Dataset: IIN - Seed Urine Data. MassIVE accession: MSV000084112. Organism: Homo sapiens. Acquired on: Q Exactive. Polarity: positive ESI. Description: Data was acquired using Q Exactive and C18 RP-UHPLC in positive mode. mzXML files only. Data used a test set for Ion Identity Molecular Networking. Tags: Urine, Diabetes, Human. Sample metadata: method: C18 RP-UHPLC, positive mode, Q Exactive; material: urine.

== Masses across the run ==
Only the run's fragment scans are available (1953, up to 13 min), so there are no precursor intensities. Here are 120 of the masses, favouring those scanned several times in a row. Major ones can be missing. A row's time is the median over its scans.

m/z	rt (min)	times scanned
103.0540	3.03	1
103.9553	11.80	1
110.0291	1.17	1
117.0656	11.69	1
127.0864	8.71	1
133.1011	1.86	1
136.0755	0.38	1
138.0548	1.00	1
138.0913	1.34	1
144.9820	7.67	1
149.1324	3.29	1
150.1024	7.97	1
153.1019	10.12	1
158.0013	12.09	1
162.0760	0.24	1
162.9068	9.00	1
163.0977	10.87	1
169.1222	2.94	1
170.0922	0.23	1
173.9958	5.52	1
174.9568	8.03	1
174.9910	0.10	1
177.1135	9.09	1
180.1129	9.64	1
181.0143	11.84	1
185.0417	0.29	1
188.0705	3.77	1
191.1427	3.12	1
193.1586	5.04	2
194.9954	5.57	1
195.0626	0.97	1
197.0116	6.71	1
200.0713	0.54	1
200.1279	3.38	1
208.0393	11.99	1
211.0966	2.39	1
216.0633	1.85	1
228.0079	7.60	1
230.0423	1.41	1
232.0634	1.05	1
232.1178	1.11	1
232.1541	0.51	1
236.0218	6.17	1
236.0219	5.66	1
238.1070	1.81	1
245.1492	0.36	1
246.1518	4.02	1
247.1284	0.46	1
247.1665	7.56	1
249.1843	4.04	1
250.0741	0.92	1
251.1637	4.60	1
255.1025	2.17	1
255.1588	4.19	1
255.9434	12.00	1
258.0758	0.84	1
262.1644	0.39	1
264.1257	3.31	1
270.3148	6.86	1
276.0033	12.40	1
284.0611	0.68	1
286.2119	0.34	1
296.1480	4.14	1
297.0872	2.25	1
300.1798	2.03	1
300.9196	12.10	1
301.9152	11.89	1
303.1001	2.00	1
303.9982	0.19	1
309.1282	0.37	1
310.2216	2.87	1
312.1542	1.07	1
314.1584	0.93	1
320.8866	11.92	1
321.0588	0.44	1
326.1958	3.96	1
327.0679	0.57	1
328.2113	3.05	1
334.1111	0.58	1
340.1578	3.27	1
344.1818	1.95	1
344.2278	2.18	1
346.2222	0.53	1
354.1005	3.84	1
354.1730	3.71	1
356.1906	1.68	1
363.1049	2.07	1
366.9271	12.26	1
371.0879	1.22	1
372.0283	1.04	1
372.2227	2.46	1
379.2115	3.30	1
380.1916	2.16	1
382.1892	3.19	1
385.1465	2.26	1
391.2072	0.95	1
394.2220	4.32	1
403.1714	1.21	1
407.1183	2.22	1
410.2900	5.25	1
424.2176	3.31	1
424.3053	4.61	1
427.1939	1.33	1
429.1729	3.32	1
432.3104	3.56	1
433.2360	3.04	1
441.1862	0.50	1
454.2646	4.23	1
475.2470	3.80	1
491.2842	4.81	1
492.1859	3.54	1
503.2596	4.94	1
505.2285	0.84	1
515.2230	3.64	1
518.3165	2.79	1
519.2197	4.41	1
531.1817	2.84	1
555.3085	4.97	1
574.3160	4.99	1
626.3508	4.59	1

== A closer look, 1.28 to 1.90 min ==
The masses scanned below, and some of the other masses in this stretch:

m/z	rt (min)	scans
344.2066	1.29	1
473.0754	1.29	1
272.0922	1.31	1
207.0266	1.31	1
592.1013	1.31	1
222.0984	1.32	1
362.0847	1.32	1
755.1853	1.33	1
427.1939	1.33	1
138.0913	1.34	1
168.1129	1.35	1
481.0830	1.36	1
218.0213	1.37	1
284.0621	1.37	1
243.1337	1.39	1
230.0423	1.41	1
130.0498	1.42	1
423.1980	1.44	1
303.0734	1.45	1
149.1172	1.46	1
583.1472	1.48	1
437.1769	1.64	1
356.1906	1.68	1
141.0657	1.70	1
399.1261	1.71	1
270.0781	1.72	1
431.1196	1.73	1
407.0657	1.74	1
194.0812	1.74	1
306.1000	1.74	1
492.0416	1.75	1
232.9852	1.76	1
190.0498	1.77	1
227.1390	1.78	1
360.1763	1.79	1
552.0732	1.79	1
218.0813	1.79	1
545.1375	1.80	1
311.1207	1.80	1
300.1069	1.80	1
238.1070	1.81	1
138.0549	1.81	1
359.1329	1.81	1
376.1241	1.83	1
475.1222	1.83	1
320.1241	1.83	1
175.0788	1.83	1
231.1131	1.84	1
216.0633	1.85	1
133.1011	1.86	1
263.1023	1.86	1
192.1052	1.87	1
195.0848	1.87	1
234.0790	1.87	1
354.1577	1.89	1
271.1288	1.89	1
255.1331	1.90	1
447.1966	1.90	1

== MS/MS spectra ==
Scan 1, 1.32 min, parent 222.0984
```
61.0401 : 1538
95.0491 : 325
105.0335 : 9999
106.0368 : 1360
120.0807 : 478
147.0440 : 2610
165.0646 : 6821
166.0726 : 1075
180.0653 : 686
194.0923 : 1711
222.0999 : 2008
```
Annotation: Composition C9H12N5O2+; not identified further.
Peak assignments: 222.0999: C9H12N5O2+ (precursor); 166.0726: C6H8N5O+; 165.0646: C6H7N5O+•

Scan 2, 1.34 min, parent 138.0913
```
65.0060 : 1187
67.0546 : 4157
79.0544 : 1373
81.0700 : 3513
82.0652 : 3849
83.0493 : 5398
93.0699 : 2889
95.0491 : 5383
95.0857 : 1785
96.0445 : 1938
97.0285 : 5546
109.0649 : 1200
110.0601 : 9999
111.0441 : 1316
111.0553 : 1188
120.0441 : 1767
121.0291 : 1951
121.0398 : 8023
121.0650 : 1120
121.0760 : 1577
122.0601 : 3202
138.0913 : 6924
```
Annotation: Composition C8H12NO+; not identified further.
Peak assignments: 138.0913: C8H12NO+ (precursor); 122.0601: C7H8NO+; 121.0650: C8H9O+; 110.0601: C6H8NO+; 109.0649: C7H9O+; 96.0445: C5H6NO+; 95.0857: C7H11+; 95.0491: C6H7O+; 93.0699: C7H9+; 83.0493: C5H7O+; 82.0652: C5H8N+; 81.0700: C6H9+; 79.0544: C6H7+; 67.0546: C5H7+

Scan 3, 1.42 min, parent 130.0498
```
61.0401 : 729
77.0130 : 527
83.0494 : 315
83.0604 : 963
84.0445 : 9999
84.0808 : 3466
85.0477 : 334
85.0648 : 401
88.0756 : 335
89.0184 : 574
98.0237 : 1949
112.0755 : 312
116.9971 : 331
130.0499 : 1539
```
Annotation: Composition C5H8NO3+; not identified further. Possibly formed in the source.
Peak assignments: 130.0499: C5H8NO3+ (precursor); 98.0237: C4H4NO2+; 84.0445: C4H6NO+

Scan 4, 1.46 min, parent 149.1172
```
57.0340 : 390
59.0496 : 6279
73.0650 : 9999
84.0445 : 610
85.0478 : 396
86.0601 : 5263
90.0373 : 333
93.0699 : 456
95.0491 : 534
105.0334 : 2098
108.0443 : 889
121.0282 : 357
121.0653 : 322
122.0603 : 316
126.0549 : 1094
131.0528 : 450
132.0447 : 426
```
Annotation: Ion C7H17O3+, likely [M+H]+ of C7H16O3; structure open.
Peak assignments: 73.0650: C4H9O+; 59.0496: C3H7O+

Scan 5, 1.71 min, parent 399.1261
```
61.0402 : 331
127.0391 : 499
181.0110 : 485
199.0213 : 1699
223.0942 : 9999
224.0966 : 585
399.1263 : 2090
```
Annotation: Ion C16H24NaO10+, likely [M+Na]+ of C16H24O10; structure open.
Peak assignments: 399.1263: C16H24NaO10+ (precursor); 223.0942: C10H16NaO4+; 199.0213: C6H8NaO6+; 181.0110: C6H6NaO5+; 127.0391: C6H7O3+

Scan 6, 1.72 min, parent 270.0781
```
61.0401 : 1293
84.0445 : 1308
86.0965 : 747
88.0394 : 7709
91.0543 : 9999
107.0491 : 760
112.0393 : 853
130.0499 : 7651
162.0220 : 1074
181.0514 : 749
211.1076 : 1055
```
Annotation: Ion C12H16NO4S+, likely [M+H]+ of C12H15NO4S; structure open.
Peak assignments: 162.0220: C5H8NO3S+; 130.0499: C5H8NO3+; 112.0393: C5H6NO2+; 107.0491: C7H7O+; 91.0543: C7H7+; 88.0394: C3H6NO2+; 86.0965: C5H12N+; 84.0445: C4H6NO+
Structure candidates for C12H15NO4S [M+H]+, most likely first: 2-acetamido-3-benzylsulfinylpropanoic acid, CC(=O)NC(C[S+]([O-])Cc1ccccc1)C(=O)O (0.34); none of these (0.66)

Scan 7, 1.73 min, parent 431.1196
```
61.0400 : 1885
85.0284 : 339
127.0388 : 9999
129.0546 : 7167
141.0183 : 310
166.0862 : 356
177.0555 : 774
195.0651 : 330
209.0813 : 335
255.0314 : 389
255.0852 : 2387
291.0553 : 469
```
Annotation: Tentative composition C18H23O12+.
Peak assignments: 291.0553: C7H15O12+; 255.0852: C12H15O6+; 177.0555: C10H9O3+; 129.0546: C6H9O3+; 127.0388: C6H7O3+

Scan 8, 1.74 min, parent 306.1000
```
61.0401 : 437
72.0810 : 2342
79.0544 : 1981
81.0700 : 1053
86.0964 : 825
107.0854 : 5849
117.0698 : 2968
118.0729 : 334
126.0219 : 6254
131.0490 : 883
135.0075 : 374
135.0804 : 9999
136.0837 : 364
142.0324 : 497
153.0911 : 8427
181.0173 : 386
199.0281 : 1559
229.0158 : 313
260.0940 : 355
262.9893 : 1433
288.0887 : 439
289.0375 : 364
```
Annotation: Ion C12H20NO6S+, likely [M+H]+ of C12H19NO6S; structure open.
Peak assignments: 288.0887: C12H18NO5S+; 153.0911: C9H13O2+; 142.0324: C6H8NOS+; 135.0804: C9H11O+; 131.0490: C9H7O+; 126.0219: C2H8NO3S+; 117.0698: C9H9+; 107.0854: C8H11+; 86.0964: C5H12N+; 81.0700: C6H9+; 79.0544: C6H7+; 72.0810: C4H10N+

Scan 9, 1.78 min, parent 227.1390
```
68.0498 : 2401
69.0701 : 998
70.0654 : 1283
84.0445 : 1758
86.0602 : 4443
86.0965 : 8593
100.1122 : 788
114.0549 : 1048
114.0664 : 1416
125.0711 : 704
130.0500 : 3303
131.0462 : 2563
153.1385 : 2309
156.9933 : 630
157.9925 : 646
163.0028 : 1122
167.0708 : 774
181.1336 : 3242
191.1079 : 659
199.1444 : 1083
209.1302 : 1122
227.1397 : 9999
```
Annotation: Ion C11H19N2O3+, likely [M+H]+ of C11H18N2O3; structure open. Likely class: Carboxylic acids and derivatives.
Peak assignments: 227.1397: C11H19N2O3+ (precursor); 199.1444: C10H19N2O2+; 181.1336: C10H17N2O+; 167.0708: C9H11O3+; 153.1385: C9H17N2+; 130.0500: C5H8NO3+; 125.0711: C6H9N2O+; 114.0549: C5H8NO2+; 100.1122: C6H14N+; 86.0965: C5H12N+; 86.0602: C4H8NO+; 84.0445: C4H6NO+; 70.0654: C4H8N+; 69.0701: C5H9+; 68.0498: C4H6N+
Structure candidates for C11H18N2O3 [M+H]+, most likely first: CC(C)CC1NC(=O)C2C(O)CCN2C1=O (0.21); CCC(C)C1NC(=O)C2C(O)CCN2C1=O (0.15); CCC(C)C1NC(=O)C2CCC(O)N2C1=O (0.08); CC(C)CC1N=C(O)C2CCC(O)N2C1=O (0.05); cyclo(L-Leu-L-4-Hyp), CC(C)CC1NC(=O)C2CC(O)CN2C1=O (0.04); none of these (0.47)

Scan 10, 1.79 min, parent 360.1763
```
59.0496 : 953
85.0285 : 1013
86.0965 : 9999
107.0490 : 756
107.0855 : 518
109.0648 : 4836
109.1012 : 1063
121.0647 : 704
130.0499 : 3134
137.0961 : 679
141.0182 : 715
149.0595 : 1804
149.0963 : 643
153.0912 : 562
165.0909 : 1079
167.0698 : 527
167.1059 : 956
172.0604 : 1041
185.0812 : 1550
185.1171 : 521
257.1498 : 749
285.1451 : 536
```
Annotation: Ion C15H26N3O7+, likely [M+H]+ of C15H25N3O7; structure open.
Peak assignments: 285.1451: C13H21N2O5+; 257.1498: C12H21N2O4+; 185.1171: C10H17O3+; 185.0812: C9H13O4+; 172.0604: C7H10NO4+; 167.1059: C10H15O2+; 167.0698: C9H11O3+; 165.0909: C10H13O2+; 153.0912: C9H13O2+; 149.0963: C10H13O+; 149.0595: C9H9O2+; 141.0182: C6H5O4+; 137.0961: C9H13O+; 130.0499: C5H8NO3+; 121.0647: C8H9O+; 109.1012: C8H13+; 109.0648: C7H9O+; 107.0855: C8H11+; 107.0490: C7H7O+; 86.0965: C5H12N+; 85.0285: C4H5O2+; 59.0496: C3H7O+
Structure candidates for C15H25N3O7 [M+H]+, most likely first: CC(=O)NC(CCC(=O)NC(CC(C)C)C(=O)NCC(=O)O)C(=O)O (in silico) (0.12); none of these (0.88)

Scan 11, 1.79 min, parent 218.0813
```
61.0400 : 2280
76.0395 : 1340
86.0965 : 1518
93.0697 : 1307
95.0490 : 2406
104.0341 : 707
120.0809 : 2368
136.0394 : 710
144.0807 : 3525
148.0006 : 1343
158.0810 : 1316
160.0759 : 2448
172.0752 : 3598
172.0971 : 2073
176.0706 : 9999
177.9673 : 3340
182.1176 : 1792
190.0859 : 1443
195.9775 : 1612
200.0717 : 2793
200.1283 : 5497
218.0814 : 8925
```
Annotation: Composition C12H12NO3+; not identified further.
Peak assignments: 218.0814: C12H12NO3+ (precursor); 190.0859: C11H12NO2+; 176.0706: C10H10NO2+; 172.0752: C11H10NO+; 160.0759: C10H10NO+; 144.0807: C10H10N+; 136.0394: C7H6NO2+; 120.0809: C8H10N+; 104.0341: C3H6NO3+; 95.0490: C6H7O+; 93.0697: C7H9+; 76.0395: C2H6NO2+

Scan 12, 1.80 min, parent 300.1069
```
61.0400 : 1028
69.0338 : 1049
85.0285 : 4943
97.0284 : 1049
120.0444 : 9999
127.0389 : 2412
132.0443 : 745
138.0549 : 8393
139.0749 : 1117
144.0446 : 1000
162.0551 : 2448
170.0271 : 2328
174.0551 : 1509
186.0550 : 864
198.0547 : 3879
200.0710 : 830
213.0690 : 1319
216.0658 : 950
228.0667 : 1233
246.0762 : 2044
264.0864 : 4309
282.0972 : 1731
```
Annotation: Ion C13H18NO7+, likely [M+H]+ of C13H17NO7; structure open.
Peak assignments: 282.0972: C13H16NO6+; 264.0864: C13H14NO5+; 246.0762: C13H12NO4+; 216.0658: C12H10NO3+; 200.0710: C12H10NO2+; 198.0547: C12H8NO2+; 186.0550: C11H8NO2+; 174.0551: C10H8NO2+; 162.0551: C9H8NO2+; 144.0446: C9H6NO+; 139.0749: C8H11O2+; 138.0549: C7H8NO2+; 132.0443: C8H6NO+; 127.0389: C6H7O3+; 120.0444: C7H6NO+; 97.0284: C5H5O2+; 85.0285: C4H5O2+; 69.0338: C4H5O+
Structure candidates for C13H17NO7 [M+H]+, most likely first: O=C(O)c1ccccc1NC1OC(CO)C(O)C(O)C1O (0.36); anthraniloyl-O-glucose, Nc1ccccc1C(=O)OC1OC(CO)C(O)C(O)C1O (0.05); none of these (0.59)

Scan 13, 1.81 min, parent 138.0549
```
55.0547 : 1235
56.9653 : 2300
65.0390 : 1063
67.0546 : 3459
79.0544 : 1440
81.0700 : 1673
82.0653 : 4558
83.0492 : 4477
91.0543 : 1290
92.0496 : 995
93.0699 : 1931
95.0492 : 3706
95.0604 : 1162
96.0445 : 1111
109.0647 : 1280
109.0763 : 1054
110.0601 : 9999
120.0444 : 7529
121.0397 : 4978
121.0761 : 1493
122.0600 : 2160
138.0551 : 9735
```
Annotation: Composition C7H8NO2+; not identified further.
Peak assignments: 138.0551: C7H8NO2+ (precursor); 120.0444: C7H6NO+; 110.0601: C6H8NO+; 96.0445: C5H6NO+; 95.0492: C6H7O+; 92.0496: C6H6N+; 83.0492: C5H7O+; 82.0653: C5H8N+; 79.0544: C6H7+; 67.0546: C5H7+; 65.0390: C5H5+; 55.0547: C4H7+

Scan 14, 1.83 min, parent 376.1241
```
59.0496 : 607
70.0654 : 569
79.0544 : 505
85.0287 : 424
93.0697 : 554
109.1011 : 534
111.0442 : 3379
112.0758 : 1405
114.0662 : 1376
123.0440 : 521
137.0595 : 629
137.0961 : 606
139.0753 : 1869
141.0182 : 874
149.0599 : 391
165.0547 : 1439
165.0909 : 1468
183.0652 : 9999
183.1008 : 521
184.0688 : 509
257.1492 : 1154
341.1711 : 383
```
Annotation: Ion C15H22NO10+, likely [M+NH4]+ of C15H18O10; structure open.
Peak assignments: 183.1008: C10H15O3+; 183.0652: C9H11O4+; 165.0909: C10H13O2+; 165.0547: C9H9O3+; 141.0182: C6H5O4+; 139.0753: C8H11O2+; 137.0961: C9H13O+; 137.0595: C8H9O2+; 123.0440: C7H7O2+; 111.0442: C6H7O2+; 109.1011: C8H13+; 93.0697: C7H9+; 85.0287: C4H5O2+; 79.0544: C6H7+; 59.0496: C3H7O+

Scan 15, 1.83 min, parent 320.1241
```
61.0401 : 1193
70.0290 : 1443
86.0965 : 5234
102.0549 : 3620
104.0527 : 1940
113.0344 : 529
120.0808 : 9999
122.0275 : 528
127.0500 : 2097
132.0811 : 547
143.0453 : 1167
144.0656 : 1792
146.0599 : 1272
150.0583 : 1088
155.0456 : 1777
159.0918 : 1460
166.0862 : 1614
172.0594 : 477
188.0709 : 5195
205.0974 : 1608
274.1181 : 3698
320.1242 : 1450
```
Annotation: Ion C15H18N3O5+, likely [M+H]+ of C15H17N3O5; structure open.
Peak assignments: 320.1242: C15H18N3O5+ (precursor); 274.1181: C14H16N3O3+; 205.0974: C11H13N2O2+; 188.0709: C11H10NO2+; 172.0594: C7H10NO4+; 166.0862: C9H12NO2+; 159.0918: C10H11N2+; 155.0456: C6H7N2O3+; 146.0599: C9H8NO+; 144.0656: C6H10NO3+; 143.0453: C5H7N2O3+; 132.0811: C9H10N+; 127.0500: C5H7N2O2+; 120.0808: C8H10N+; 113.0344: C4H5N2O2+; 102.0549: C4H8NO2+; 86.0965: C5H12N+; 70.0290: C3H4NO+

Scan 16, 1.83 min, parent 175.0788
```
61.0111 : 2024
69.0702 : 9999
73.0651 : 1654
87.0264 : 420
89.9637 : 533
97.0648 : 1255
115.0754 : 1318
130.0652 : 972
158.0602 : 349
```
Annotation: Composition C8H15O2S+; not identified further.
Peak assignments: 115.0754: C6H11O2+; 97.0648: C6H9O+; 87.0264: C4H7S+; 73.0651: C4H9O+; 69.0702: C5H9+; 61.0111: C2H5S+

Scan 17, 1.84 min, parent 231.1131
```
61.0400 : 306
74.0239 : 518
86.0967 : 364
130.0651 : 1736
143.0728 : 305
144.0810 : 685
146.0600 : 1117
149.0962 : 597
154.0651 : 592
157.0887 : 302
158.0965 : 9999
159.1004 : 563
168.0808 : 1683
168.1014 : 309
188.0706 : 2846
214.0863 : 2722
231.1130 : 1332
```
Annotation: C13H14N2O2, seen as [M+H]+. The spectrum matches Tetrahydroharman-3-carboxylic acid, CC1NC(C(=O)O)Cc2c1[nH]c1ccccc21 (MSI level 2).
Peak assignments: 231.1130: C13H15N2O2+ (precursor); 214.0863: C13H12NO2+; 188.0706: C11H10NO2+; 168.0808: C12H10N+; 158.0965: C11H12N+; 154.0651: C11H8N+; 146.0600: C9H8NO+; 144.0810: C10H10N+; 130.0651: C9H8N+ indolylmethyl (quinolinium); 74.0239: C2H4NO2+

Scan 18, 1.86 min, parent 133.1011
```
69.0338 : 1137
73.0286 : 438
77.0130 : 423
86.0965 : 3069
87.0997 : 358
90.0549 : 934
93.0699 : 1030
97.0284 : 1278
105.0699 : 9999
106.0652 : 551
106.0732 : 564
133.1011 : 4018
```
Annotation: Neutral losses: C2H4 to 105.0699. Fragments with one fitting formula: 105.0699 C8H9+, 93.0699 C7H9+. No formula scored well. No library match.

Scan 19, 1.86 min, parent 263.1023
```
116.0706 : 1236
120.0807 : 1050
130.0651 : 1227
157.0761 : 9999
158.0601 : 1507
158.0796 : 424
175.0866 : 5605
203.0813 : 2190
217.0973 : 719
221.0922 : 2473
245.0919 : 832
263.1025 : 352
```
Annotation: Composition C13H15N2O4+; not identified further. Likely class: Indoles and derivatives.
Peak assignments: 263.1025: C13H15N2O4+ (precursor); 245.0919: C13H13N2O3+; 221.0922: C11H13N2O3+; 217.0973: C12H13N2O2+; 203.0813: C11H11N2O2+; 175.0866: C10H11N2O+; 158.0601: C10H8NO+; 157.0761: C10H9N2+; 130.0651: C9H8N+; 120.0807: C8H10N+; 116.0706: C5H10NO2+

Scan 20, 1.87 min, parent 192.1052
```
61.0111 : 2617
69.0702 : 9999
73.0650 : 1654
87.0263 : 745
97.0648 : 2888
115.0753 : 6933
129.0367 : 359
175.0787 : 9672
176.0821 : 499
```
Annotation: Composition C8H18NO2S+; not identified further.
Peak assignments: 175.0787: C8H15O2S+; 115.0753: C6H11O2+; 97.0648: C6H9O+; 87.0263: C4H7S+; 73.0650: C4H9O+; 69.0702: C5H9+; 61.0111: C2H5S+

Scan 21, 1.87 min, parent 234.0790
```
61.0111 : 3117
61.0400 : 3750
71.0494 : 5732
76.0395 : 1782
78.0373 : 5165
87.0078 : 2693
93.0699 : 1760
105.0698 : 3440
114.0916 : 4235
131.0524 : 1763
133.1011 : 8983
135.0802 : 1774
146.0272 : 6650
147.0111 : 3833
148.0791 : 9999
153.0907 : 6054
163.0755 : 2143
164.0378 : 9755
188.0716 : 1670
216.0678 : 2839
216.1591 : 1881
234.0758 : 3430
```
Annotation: Ion C9H16NO4S+, likely [M+H]+ of C9H15NO4S; structure open.
Peak assignments: 164.0378: C5H10NO3S+; 153.0907: C9H13O2+; 148.0791: C6H14NOS+; 147.0111: C5H7O3S+; 146.0272: C5H8NO2S+; 135.0802: C9H11O+; 131.0524: C6H11OS+; 114.0916: C6H12NO+; 105.0698: C8H9+; 93.0699: C7H9+; 87.0078: C3H3O3+; 78.0373: C2H8NS+; 76.0395: C2H6NO2+; 71.0494: C4H7O+; 61.0111: C2H5S+
Structure candidates for C9H15NO4S [M+H]+, most likely first: CC(C)C(=O)NCCSC(=O)CC(=O)O (0.26); CCCC(=O)NCCSC(=O)CC(=O)O (in silico) (0.03); none of these (0.71)

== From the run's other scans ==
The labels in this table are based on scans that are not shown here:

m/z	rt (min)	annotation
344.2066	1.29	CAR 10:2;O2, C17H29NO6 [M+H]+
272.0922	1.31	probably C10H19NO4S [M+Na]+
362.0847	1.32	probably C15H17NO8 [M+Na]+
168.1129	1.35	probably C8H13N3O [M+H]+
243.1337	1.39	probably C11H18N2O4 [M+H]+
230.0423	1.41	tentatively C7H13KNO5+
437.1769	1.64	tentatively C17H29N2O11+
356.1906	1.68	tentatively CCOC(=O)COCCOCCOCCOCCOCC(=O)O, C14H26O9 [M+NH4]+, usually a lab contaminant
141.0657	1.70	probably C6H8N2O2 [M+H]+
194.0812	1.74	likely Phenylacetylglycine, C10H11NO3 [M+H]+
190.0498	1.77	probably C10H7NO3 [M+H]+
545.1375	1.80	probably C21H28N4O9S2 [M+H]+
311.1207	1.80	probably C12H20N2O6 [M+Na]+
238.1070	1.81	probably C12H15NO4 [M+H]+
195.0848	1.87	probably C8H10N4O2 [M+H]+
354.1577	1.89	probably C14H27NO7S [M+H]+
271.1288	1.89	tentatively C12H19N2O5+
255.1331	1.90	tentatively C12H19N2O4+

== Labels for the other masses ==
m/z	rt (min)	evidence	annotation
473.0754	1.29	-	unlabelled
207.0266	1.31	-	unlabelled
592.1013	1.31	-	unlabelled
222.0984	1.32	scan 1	C9H12N5O2+
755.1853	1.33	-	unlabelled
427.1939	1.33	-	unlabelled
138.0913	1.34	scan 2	C8H12NO+
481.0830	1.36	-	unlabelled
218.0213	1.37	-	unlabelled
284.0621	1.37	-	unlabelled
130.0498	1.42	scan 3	C5H8NO3+
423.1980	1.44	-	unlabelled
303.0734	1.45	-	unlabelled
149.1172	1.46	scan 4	probably C7H16O3 [M+H]+
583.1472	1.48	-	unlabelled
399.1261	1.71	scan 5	probably C16H24O10 [M+Na]+
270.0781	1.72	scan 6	probably C12H15NO4S [M+H]+
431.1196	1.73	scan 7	tentatively C18H23O12+
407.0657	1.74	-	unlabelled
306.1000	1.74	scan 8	probably C12H19NO6S [M+H]+
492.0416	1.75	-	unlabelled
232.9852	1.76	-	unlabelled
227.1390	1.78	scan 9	probably C11H18N2O3 [M+H]+
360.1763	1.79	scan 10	probably C15H25N3O7 [M+H]+
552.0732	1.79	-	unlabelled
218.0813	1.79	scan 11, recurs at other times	C12H12NO3+ (perhaps background, or a peak's tail)
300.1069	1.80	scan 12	probably C13H17NO7 [M+H]+
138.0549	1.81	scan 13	C7H8NO2+
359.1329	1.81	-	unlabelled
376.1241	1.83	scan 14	probably C15H18O10 [M+NH4]+
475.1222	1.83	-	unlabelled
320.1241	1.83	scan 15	probably C15H17N3O5 [M+H]+
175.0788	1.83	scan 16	C8H15O2S+
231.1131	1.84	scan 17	putatively Tetrahydroharman-3-carboxylic acid, C13H14N2O2 [M+H]+
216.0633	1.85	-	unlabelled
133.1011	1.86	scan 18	unlabelled
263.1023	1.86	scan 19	C13H15N2O4+
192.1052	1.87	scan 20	C8H18NO2S+
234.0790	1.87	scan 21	probably C9H15NO4S [M+H]+
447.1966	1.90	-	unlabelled